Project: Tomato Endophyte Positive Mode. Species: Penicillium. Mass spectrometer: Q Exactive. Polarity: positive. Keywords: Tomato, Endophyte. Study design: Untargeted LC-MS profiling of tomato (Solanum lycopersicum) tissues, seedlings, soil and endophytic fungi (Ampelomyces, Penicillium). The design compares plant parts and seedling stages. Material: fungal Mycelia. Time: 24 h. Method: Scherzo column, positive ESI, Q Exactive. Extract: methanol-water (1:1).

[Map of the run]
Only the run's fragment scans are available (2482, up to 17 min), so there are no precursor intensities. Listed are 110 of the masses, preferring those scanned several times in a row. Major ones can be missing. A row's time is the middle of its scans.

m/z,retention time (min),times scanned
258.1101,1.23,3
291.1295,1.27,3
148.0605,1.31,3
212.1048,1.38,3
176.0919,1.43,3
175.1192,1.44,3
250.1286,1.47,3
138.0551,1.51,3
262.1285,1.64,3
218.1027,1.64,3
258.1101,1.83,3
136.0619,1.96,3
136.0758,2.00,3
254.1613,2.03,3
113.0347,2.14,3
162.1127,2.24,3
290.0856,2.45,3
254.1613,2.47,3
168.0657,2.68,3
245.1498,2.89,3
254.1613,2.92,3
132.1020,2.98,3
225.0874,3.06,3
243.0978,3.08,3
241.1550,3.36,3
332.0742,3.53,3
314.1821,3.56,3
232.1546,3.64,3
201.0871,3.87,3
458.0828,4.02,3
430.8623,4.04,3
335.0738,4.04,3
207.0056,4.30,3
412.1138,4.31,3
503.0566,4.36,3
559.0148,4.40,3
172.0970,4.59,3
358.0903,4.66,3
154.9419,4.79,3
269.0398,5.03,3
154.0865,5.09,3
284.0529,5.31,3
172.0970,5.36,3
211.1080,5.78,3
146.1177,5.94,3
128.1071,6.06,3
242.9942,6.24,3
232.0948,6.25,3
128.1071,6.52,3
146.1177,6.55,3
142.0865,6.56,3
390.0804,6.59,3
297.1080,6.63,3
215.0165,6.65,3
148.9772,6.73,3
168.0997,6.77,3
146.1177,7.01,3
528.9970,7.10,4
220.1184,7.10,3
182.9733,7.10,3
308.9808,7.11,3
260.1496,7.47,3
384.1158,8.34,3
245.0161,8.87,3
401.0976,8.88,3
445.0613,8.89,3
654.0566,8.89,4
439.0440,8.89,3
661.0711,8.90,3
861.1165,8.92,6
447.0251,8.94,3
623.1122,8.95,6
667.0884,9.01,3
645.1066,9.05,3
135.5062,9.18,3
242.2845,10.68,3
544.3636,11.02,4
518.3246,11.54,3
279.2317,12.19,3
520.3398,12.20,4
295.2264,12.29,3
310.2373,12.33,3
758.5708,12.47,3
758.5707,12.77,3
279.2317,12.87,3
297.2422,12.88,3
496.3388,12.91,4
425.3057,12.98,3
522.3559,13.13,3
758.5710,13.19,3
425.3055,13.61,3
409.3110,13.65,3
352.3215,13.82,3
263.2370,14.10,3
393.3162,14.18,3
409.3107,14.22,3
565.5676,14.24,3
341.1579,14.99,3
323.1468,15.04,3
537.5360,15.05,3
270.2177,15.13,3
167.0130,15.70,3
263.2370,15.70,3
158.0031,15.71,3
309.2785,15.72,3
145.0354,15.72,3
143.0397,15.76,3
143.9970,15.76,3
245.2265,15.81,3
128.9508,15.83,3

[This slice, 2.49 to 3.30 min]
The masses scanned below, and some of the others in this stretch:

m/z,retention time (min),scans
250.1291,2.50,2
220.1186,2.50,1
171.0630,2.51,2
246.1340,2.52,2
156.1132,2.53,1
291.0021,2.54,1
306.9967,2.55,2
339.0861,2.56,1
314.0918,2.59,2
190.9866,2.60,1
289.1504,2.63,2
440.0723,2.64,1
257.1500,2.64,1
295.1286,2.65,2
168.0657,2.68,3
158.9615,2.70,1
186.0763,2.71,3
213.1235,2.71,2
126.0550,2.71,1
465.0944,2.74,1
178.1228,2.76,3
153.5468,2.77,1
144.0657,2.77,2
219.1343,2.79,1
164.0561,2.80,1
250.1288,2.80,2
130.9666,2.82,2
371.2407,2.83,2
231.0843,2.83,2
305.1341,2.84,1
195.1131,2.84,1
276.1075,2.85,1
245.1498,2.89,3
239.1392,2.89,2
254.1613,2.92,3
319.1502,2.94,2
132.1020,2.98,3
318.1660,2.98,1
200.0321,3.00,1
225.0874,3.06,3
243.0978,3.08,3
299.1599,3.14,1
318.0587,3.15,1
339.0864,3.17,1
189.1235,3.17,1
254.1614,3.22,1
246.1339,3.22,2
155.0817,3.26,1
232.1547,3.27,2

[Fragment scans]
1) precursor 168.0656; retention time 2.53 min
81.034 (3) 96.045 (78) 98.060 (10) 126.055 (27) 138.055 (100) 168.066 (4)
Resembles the [M+H-2H2O]+ spectrum of N-acetylglucosamine (CC(=O)NC1C(O)OC(CO)C(O)C1O, m/z 186.0761); the precursor differs by -H2O. Ion formula C8H10NO3+. The formula is firmer than the structure.
Peak assignments:
- 81.034 C5H5O+ loss of C3H5NO2
- 96.045 C5H6NO+ loss of C3H4O2
- 98.060 C5H8NO+ loss of C3H2O2
- 126.055 C6H8NO2+ loss of C2H2O
- 138.055 C7H8NO2+ loss of CH2O
- 168.066 precursor

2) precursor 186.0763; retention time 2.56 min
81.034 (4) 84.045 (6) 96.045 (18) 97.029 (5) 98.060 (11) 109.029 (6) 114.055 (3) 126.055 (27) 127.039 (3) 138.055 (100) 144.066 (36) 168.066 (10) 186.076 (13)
Ion formula C8H12NO4+; adduct and structure open. Confidence 1.00. Likely class: Organooxygen compounds.
Peak assignments:
- 84.045 C4H6NO+ loss of C4H6O3
- 96.045 C5H6NO+ loss of C3H6O3
- 97.029 C5H5O2+ loss of C3H7NO2
- 98.060 C5H8NO+ loss of C3H4O3
- 109.029 C6H5O2+ loss of C2H7NO2
- 126.055 C6H8NO2+ loss of C2H4O2
- 138.055 C7H8NO2+ loss of CH4O2
- 144.066 C6H10NO3+ loss of C2H2O
- 168.066 C8H10NO3+ loss of H2O
- 186.076 precursor

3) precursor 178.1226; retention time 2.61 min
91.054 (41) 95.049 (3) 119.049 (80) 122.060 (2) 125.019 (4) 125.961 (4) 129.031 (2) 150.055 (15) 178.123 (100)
Ion formula C11H16NO+; adduct and structure open. Confidence 1.00.
Ranked candidates for C11H16NO [M]+:
- [(E)-2-(4-hydroxyphenyl)ethenyl]-trimethylazanium, C[N+](C)(C)C=Cc1ccc(O)cc1 12%
- trimethyl(phenacyl)azanium, C[N+](C)(C)CC(=O)c1ccccc1 10%
- trimethyl-(4-methylbenzoyl)azanium, Cc1ccc(C(=O)[N+](C)(C)C)cc1 6%
- (2-formylphenyl)methyl-trimethylazanium, C[N+](C)(C)Cc1ccccc1C=O 5%
- none of these 67%
Peak assignments:
- 91.054 C7H7+ loss of C4H9NO
- 119.049 C8H7O+ loss of C3H9N
- 178.123 precursor

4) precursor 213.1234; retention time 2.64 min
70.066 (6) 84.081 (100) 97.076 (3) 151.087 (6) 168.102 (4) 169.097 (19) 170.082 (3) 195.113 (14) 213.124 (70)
Ion formula C10H17N2O3+; adduct and structure open. Confidence 0.99.
Peak assignments:
- 70.066 C4H8N+ loss of C6H9NO3
- 84.081 C5H10N+ loss of C5H7NO3
- 151.087 C8H11N2O+ loss of C2H6O2
- 168.102 C9H14NO2+ loss of CH3NO
- 169.097 C8H13N2O2+ loss of C2H4O
- 195.113 C10H15N2O2+ loss of H2O
- 213.124 precursor

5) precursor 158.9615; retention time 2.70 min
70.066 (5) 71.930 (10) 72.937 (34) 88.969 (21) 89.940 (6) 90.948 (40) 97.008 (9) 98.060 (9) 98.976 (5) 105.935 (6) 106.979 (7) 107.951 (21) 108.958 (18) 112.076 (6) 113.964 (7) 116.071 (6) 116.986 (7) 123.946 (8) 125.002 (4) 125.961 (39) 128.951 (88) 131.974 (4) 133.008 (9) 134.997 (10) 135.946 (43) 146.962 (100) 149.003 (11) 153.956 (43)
Reads as salt cluster ion. Confidence 0.80.

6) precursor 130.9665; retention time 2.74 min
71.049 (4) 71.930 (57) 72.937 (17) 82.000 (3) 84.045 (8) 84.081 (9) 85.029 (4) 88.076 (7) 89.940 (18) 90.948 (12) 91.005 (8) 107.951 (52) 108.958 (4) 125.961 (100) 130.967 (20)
Reads as inorganic or metal-containing ion. Confidence 0.80.

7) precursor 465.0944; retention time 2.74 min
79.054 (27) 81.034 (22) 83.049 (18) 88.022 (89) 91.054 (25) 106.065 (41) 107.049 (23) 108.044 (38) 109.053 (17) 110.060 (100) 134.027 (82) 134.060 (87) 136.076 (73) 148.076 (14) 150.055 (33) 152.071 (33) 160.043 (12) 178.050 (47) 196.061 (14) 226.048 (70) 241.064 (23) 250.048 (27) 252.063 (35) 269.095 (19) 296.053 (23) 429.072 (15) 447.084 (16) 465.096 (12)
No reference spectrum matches. Ranked ion formulas (unconfirmed): C18H22N2NaO9S+ 0.58; C24H21N2O4S2+ 0.10. The first would be C18H22N2O9S as [M+Na]+. If C18H22N2NaO9S+: assigned product ions: 447.084 C18H20N2NaO8S+, 296.053 C14H11NNaO5+, 269.095 C12H17N2O3S+, 252.063 C13H11NNaO3+, 250.048 C13H9NNaO3+, 226.048 C11H9NNaO3+, 196.061 C9H10NO4+, 178.050 C9H8NO3+, 160.043 C6H10NO2S+, 152.071 C8H10NO2+, 150.055 C8H8NO2+, 148.076 C9H10NO+, 136.076 C8H10NO+, 134.060 C8H8NO+, 134.027 C4H8NO2S+, 110.060 C6H8NO+, 108.044 C6H6NO+, 107.049 C7H7O+, 106.065 C7H8N+, 91.054 C7H7+, 88.022 C3H6NS+, 83.049 C5H7O+, 81.034 C5H5O+, 79.054 C6H7+. Precursor loses H2O to 447.084, 2 H2O to 429.072.

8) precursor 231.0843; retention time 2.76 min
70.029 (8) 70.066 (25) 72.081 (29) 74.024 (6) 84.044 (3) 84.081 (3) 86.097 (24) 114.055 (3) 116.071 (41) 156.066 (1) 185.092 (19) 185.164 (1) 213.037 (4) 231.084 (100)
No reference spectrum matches. No confident formula. By mass alone: 114.055 C5H8NO2+, 84.081 C5H10N+, 84.044 C4H6NO+, 74.024 C2H4NO2+, 72.081 C4H10N+, 70.066 C4H8N+, 70.029 C3H4NO+. Possible markers: 70.066 (proline immonium).

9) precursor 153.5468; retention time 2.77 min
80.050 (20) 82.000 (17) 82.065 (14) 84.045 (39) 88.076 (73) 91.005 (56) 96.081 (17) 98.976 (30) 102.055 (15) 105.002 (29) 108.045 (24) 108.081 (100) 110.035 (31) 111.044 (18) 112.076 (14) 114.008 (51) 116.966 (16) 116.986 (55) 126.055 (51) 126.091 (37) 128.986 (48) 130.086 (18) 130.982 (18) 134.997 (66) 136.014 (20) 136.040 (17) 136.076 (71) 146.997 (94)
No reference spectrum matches. No confident formula.

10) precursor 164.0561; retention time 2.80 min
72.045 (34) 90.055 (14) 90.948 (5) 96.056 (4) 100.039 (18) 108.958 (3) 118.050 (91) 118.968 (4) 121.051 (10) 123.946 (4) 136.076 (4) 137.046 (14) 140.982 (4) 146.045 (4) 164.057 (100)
Tentative composition C6H6N5O+. The call may need more than this one scan.

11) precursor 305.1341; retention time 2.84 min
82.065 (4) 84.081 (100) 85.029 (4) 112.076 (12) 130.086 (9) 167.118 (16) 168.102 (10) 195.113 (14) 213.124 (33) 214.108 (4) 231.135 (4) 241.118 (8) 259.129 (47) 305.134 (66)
C12H21N2O7+; most likely C12H20N2O7 as [M+H]+. No structure assigned. Confidence 0.80.
Peak assignments:
- 82.065 C5H8N+
- 84.081 C5H10N+
- 112.076 C6H10NO+ loss of C6H11NO6
- 130.086 C6H12NO2+ loss of C6H9NO5
- 167.118 C9H15N2O+ loss of C3H6O6
- 168.102 C9H14NO2+ loss of C3H7NO5
- 195.113 C10H15N2O2+ loss of C2H6O5
- 213.124 C10H17N2O3+ loss of C2H4O4
- 214.108 C10H16NO4+ loss of C2H5NO3
- 241.118 C11H17N2O4+ loss of CH2O2 + H2O
- 259.129 C11H19N2O5+ loss of CH2O2
- 305.134 precursor

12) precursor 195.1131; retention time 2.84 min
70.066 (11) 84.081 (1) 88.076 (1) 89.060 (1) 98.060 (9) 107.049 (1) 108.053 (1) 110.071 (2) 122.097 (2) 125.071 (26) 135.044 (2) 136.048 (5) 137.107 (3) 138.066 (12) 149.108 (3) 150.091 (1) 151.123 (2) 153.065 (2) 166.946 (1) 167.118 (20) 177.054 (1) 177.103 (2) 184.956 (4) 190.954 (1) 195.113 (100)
C10H15N2O2+; most likely C10H14N2O2 as [M+H]+. No structure assigned. Confidence 0.90.
Ranked candidates for C10H14N2O2 [M+H]+:
- O=C1C2CCCN2C(=O)C2CCCN12 27%
- C=CCC1NC(=O)C2CCCN2C1=O 18%
- none of these 55%
Peak assignments:
- 70.066 C4H8N+ loss of C6H7NO2
- 98.060 C5H8NO+ loss of C5H7NO
- 122.097 C8H12N+ loss of C2H3NO2
- 125.071 C6H9N2O+ loss of C4H6O
- 135.044 C8H7O2+ loss of C2H8N2
- 137.107 C8H13N2+ loss of C2H2O2
- 149.108 C9H13N2+ loss of CH2O2
- 151.123 C9H15N2+ loss of CO2
- 153.065 C7H9N2O2+ loss of C3H6
- 167.118 C9H15N2O+ loss of CO
- 177.103 C10H13N2O+ loss of H2O
- 195.113 precursor

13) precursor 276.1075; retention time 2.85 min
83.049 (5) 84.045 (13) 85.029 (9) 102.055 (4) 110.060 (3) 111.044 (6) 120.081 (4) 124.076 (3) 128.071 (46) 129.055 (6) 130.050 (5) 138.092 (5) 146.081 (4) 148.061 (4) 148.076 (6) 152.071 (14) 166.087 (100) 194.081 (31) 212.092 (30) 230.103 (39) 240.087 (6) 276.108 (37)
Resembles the [M+H]+ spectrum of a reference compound (O=C(O)CCCC(NC(CCC(=O)O)C(=O)O)C(=O)O, m/z 292.1027); the precursor differs by -O. Likely C11H17NO7, observed as [M+H]+. The formula is firmer than the structure.
Peak assignments:
- 83.049 C5H7O+ loss of C6H11NO6
- 84.045 C4H6NO+ loss of C7H12O6
- 85.029 C4H5O2+ loss of C7H13NO5
- 102.055 C4H8NO2+ loss of C7H10O5
- 110.060 C6H8NO+ loss of C5H10O6
- 120.081 C8H10N+ loss of C3H8O7
- 124.076 C7H10NO+ loss of C4H8O6
- 128.071 C6H10NO2+ loss of C5H8O5
- 129.055 C6H9O3+ loss of C5H9NO4
- 130.050 C5H8NO3+ loss of C6H10O4
- 146.081 C6H12NO3+ loss of C5H6O4
- 148.061 C5H10NO4+ loss of C6H8O3
- 148.076 C9H10NO+
- 152.071 C8H10NO2+ loss of C3H8O5
- 166.087 C9H12NO2+ loss of C2H6O5
- 194.081 C10H12NO3+
- 212.092 C10H14NO4+ loss of CH2O2 + H2O
- 230.103 C10H16NO5+ loss of CH2O2
- 240.087 C11H14NO5+ loss of 2 H2O
- 276.108 precursor

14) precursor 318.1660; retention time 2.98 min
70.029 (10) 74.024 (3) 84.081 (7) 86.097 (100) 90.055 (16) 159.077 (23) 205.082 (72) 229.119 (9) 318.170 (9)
C13H24N3O6+; most likely C13H23N3O6 as [M+H]+. No structure assigned. Confidence 1.00.
Ranked candidates for C13H23N3O6 [M+H]+:
- Leu-Asp-Ala, CC(C)CC(N)C(=O)NC(CC(=O)O)C(=O)NC(C)C(=O)O 13%
- Ile-Asp-Ala, CCC(C)C(N)C(=O)NC(CC(=O)O)C(=O)NC(C)C(=O)O 8%
- none of these 79%
Peak assignments:
- 70.029 C3H4NO+
- 84.081 C5H10N+
- 86.097 C5H12N+
- 90.055 C3H8NO2+
- 159.077 C6H11N2O3+ loss of C7H13NO3
- 205.082 C7H13N2O5+ loss of C6H11NO
- 229.119 C10H17N2O4+ loss of C3H7NO2
- 318.170 precursor

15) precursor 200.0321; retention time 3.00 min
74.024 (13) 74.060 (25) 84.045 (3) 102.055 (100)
[M+H]+ of C4H10NO6P, probably o-phosphohomoserine, NC(CCOP(=O)(O)O)C(=O)O. Confidence 0.75.
Ranked candidates for C4H10NO6P [M+H]+:
- o-phosphohomoserine, NC(CCOP(=O)(O)O)C(=O)O 75%
- phosphono (2S)-2-amino-4-hydroxybutanoate, NC(CCO)C(=O)OP(=O)(O)O 4%
- none of these 21%
Peak assignments:
- 74.024 C2H4NO2+ loss of C2H7O4P
- 74.060 C3H8NO+ loss of CH3O5P
- 102.055 C4H8NO2+ from *CCC(N)C(=O)O

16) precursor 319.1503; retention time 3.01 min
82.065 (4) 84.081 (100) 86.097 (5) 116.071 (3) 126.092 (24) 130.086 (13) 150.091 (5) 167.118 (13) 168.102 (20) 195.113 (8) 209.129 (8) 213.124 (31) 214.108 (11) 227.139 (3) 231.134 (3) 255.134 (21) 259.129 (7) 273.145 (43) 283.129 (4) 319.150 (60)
C13H23N2O7+; most likely C13H22N2O7 as [M+H]+. No structure assigned. Confidence 0.97. Likely class: Carboxylic acids and derivatives.
Ranked candidates for C13H22N2O7 [M+H]+:
- CC(=O)NC(CCCCNC(CCC(=O)O)C(=O)O)C(=O)O (in silico) 20%
- CC(=O)NCCCCC(NC(CCC(=O)O)C(=O)O)C(=O)O (in silico) 4%
- none of these 76%
Peak assignments:
- 84.081 C5H10N+
- 86.097 C5H12N+
- 126.092 C7H12NO+ loss of C6H11NO6
- 130.086 C6H12NO2+ loss of C7H11NO5
- 150.091 C9H12NO+ loss of C4H11NO6
- 167.118 C9H15N2O+ loss of C4H8O6
- 168.102 C9H14NO2+ loss of C4H9NO5
- 195.113 C10H15N2O2+ loss of C3H8O5
- 209.129 C11H17N2O2+ loss of C2H6O5
- 213.124 C10H17N2O3+ loss of C3H6O4
- 214.108 C10H16NO4+ loss of C3H7NO3
- 255.134 C12H19N2O4+ loss of CH2O2 + H2O
- 259.129 C11H19N2O5+ loss of C2H4O2
- 273.145 C12H21N2O5+ loss of CH2O2
- 319.150 precursor

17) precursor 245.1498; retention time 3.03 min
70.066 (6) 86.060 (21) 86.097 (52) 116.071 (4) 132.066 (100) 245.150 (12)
Likely CC(C)CC(N)C(=O)N1CC(O)CC1C(=O)O or a close isomer (C11H20N2O4, [M+H]+). Confidence 0.70.
Peak assignments:
- 70.066 C4H8N+ loss of C7H13NO4
- 86.060 C4H8NO+ loss of C7H13NO3
- 86.097 C5H12N+ loss of C6H9NO4
- 116.071 C5H10NO2+ loss of C6H11NO2
- 132.066 C5H10NO3+ loss of C6H11NO
- 245.150 precursor

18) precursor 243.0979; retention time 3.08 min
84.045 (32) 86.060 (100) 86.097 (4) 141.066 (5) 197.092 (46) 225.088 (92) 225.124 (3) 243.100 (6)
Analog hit: PyroGlu-Pro | O=C1CCC(C(=O)N2CCCC2C(=O)O)N1 | [M+H]+ | delta +15.9949 | +O. Ion C10H15N2O5+, neutral C10H14N2O5. The formula is firmer than the structure.
Peak assignments:
- 84.045 C4H6NO+ loss of C6H9NO4
- 86.060 C4H8NO+ loss of C6H7NO4
- 86.097 C5H12N+ loss of C5H3NO5
- 197.092 C9H13N2O3+ loss of CH2O2
- 225.088 C10H13N2O4+ loss of H2O
- 243.100 precursor

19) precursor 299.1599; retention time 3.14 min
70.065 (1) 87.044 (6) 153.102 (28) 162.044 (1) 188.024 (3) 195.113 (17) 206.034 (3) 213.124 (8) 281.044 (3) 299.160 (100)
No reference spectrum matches. Ranked ion formulas (unconfirmed): C14H23N2O5+ 0.47. Precursor loses C6H10O4 to 153.102. By mass alone: 153.102 C8H13N2O+, 87.044 C4H7O2+.

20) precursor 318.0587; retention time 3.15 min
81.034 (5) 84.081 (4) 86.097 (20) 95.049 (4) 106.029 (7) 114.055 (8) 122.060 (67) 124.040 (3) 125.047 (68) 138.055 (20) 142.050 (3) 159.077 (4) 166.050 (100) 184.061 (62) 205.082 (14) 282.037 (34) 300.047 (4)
C8H17NO10P+; most likely C8H16NO10P as [M+H]+. No structure assigned. Confidence 0.93.
Peak assignments:
- 81.034 C5H5O+
- 86.097 C5H12N+
- 95.049 C6H7O+
- 106.029 C6H4NO+
- 114.055 C5H8NO2+
- 122.060 C7H8NO+
- 125.047 C6H7NO2+•
- 138.055 C7H8NO2+
- 166.050 C8H8NO3+
- 282.037 C8H13NO8P+ loss of 2 H2O
- 300.047 C8H15NO9P+ loss of H2O

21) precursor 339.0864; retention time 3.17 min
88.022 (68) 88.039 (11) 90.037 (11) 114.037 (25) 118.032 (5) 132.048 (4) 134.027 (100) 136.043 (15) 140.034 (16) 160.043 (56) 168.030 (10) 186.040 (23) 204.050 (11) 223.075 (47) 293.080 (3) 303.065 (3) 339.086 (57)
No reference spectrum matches. Ranked ion formulas (unconfirmed): C11H19N2O8S+ 0.83. The first would be C11H18N2O8S as [M+H]+. If C11H19N2O8S+: peaks explained: 223.075 C7H15N2O4S+, 204.050 C7H10NO6+, 186.040 C7H8NO5+, 168.030 C7H6NO4+, 160.043 C6H10NO2S+, 140.034 C6H6NO3+, 136.043 C4H10NO2S+, 134.027 C4H8NO2S+, 132.048 C5H10NOS+, 118.032 C4H8NOS+, 114.037 C5H8NS+, 90.037 C3H8NS+, 88.039 C3H6NO2+, 88.022 C3H6NS+.

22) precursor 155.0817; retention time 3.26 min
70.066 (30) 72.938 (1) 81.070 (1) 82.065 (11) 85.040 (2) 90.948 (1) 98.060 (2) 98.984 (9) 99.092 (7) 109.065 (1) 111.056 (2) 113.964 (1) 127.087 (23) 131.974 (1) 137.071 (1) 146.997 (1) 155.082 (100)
Ion formula C7H11N2O2+; adduct and structure open. Confidence 1.00. Likely class: Carboxylic acids and derivatives.
Peak assignments:
- 70.066 C4H8N+ loss of C3H3NO2
- 82.065 C5H8N+ loss of C2H3NO2
- 85.040 C3H5N2O+ loss of C4H6O
- 98.060 C5H8NO+ loss of C2H3NO
- 99.092 C5H11N2+ loss of C2O2
- 111.056 C5H7N2O+ loss of C2H4O
- 127.087 C6H11N2O+ loss of CO
- 155.082 precursor

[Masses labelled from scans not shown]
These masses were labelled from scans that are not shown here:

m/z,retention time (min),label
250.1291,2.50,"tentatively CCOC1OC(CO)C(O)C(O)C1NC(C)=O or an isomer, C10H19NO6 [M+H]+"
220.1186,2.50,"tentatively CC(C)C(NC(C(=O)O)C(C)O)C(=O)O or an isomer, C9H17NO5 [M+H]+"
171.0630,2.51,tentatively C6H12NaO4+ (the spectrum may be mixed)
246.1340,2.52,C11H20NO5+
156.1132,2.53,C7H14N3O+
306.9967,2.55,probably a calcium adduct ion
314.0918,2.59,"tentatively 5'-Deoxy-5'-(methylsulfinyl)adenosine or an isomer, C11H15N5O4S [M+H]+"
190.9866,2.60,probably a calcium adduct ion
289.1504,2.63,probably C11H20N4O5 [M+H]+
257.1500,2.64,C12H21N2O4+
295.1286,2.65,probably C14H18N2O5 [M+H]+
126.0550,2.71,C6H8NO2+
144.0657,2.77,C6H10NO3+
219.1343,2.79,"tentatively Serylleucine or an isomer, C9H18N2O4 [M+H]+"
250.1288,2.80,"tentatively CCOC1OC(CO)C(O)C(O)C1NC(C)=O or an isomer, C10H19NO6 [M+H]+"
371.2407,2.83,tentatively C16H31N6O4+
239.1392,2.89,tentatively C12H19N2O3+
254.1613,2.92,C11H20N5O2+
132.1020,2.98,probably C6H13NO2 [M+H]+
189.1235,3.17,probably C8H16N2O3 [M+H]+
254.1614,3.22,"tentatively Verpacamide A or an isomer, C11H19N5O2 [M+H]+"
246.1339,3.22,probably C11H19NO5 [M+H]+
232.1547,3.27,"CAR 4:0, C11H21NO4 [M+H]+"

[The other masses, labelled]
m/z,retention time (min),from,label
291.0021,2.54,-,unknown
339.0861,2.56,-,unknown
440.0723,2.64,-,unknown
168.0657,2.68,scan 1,C8H10NO3+
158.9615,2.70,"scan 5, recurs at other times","probably a salt cluster ion (perhaps background, or a peak's tail)"
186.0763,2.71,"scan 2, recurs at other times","C8H12NO4+ (perhaps background, or a peak's tail)"
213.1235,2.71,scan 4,C10H17N2O3+
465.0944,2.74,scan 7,unknown
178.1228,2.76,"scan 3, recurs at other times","C11H16NO+ (perhaps background, or a peak's tail)"
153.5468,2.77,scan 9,unknown
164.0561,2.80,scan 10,tentatively C6H6N5O+
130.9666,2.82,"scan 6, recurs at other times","probably an inorganic or metal-containing ion (perhaps background, or a peak's tail)"
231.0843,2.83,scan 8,unknown
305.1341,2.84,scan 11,probably C12H20N2O7 [M+H]+
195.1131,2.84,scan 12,probably C10H14N2O2 [M+H]+
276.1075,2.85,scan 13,probably C11H17NO7 [M+H]+
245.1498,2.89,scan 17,"likely CC(C)CC(N)C(=O)N1CC(O)CC1C(=O)O or an isomer, C11H20N2O4 [M+H]+"
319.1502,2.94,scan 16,probably C13H22N2O7 [M+H]+
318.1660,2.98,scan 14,probably C13H23N3O6 [M+H]+
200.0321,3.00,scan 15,"likely o-phosphohomoserine, C4H10NO6P [M+H]+"
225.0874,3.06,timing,probably [M+H-H2O]+ of the molecule that gives 243.0978 (C10H14N2O5)
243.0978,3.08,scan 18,probably C10H14N2O5 [M+H]+
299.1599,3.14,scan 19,unknown
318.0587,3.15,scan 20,probably C8H16NO10P [M+H]+
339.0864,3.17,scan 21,unknown
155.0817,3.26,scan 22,C7H11N2O2+

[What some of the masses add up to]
- At 3.08 min, 2 masses probably come from one molecule, C10H14N2O5: 243.0978 [M+H]+ and 225.0874 [M+H-H2O]+.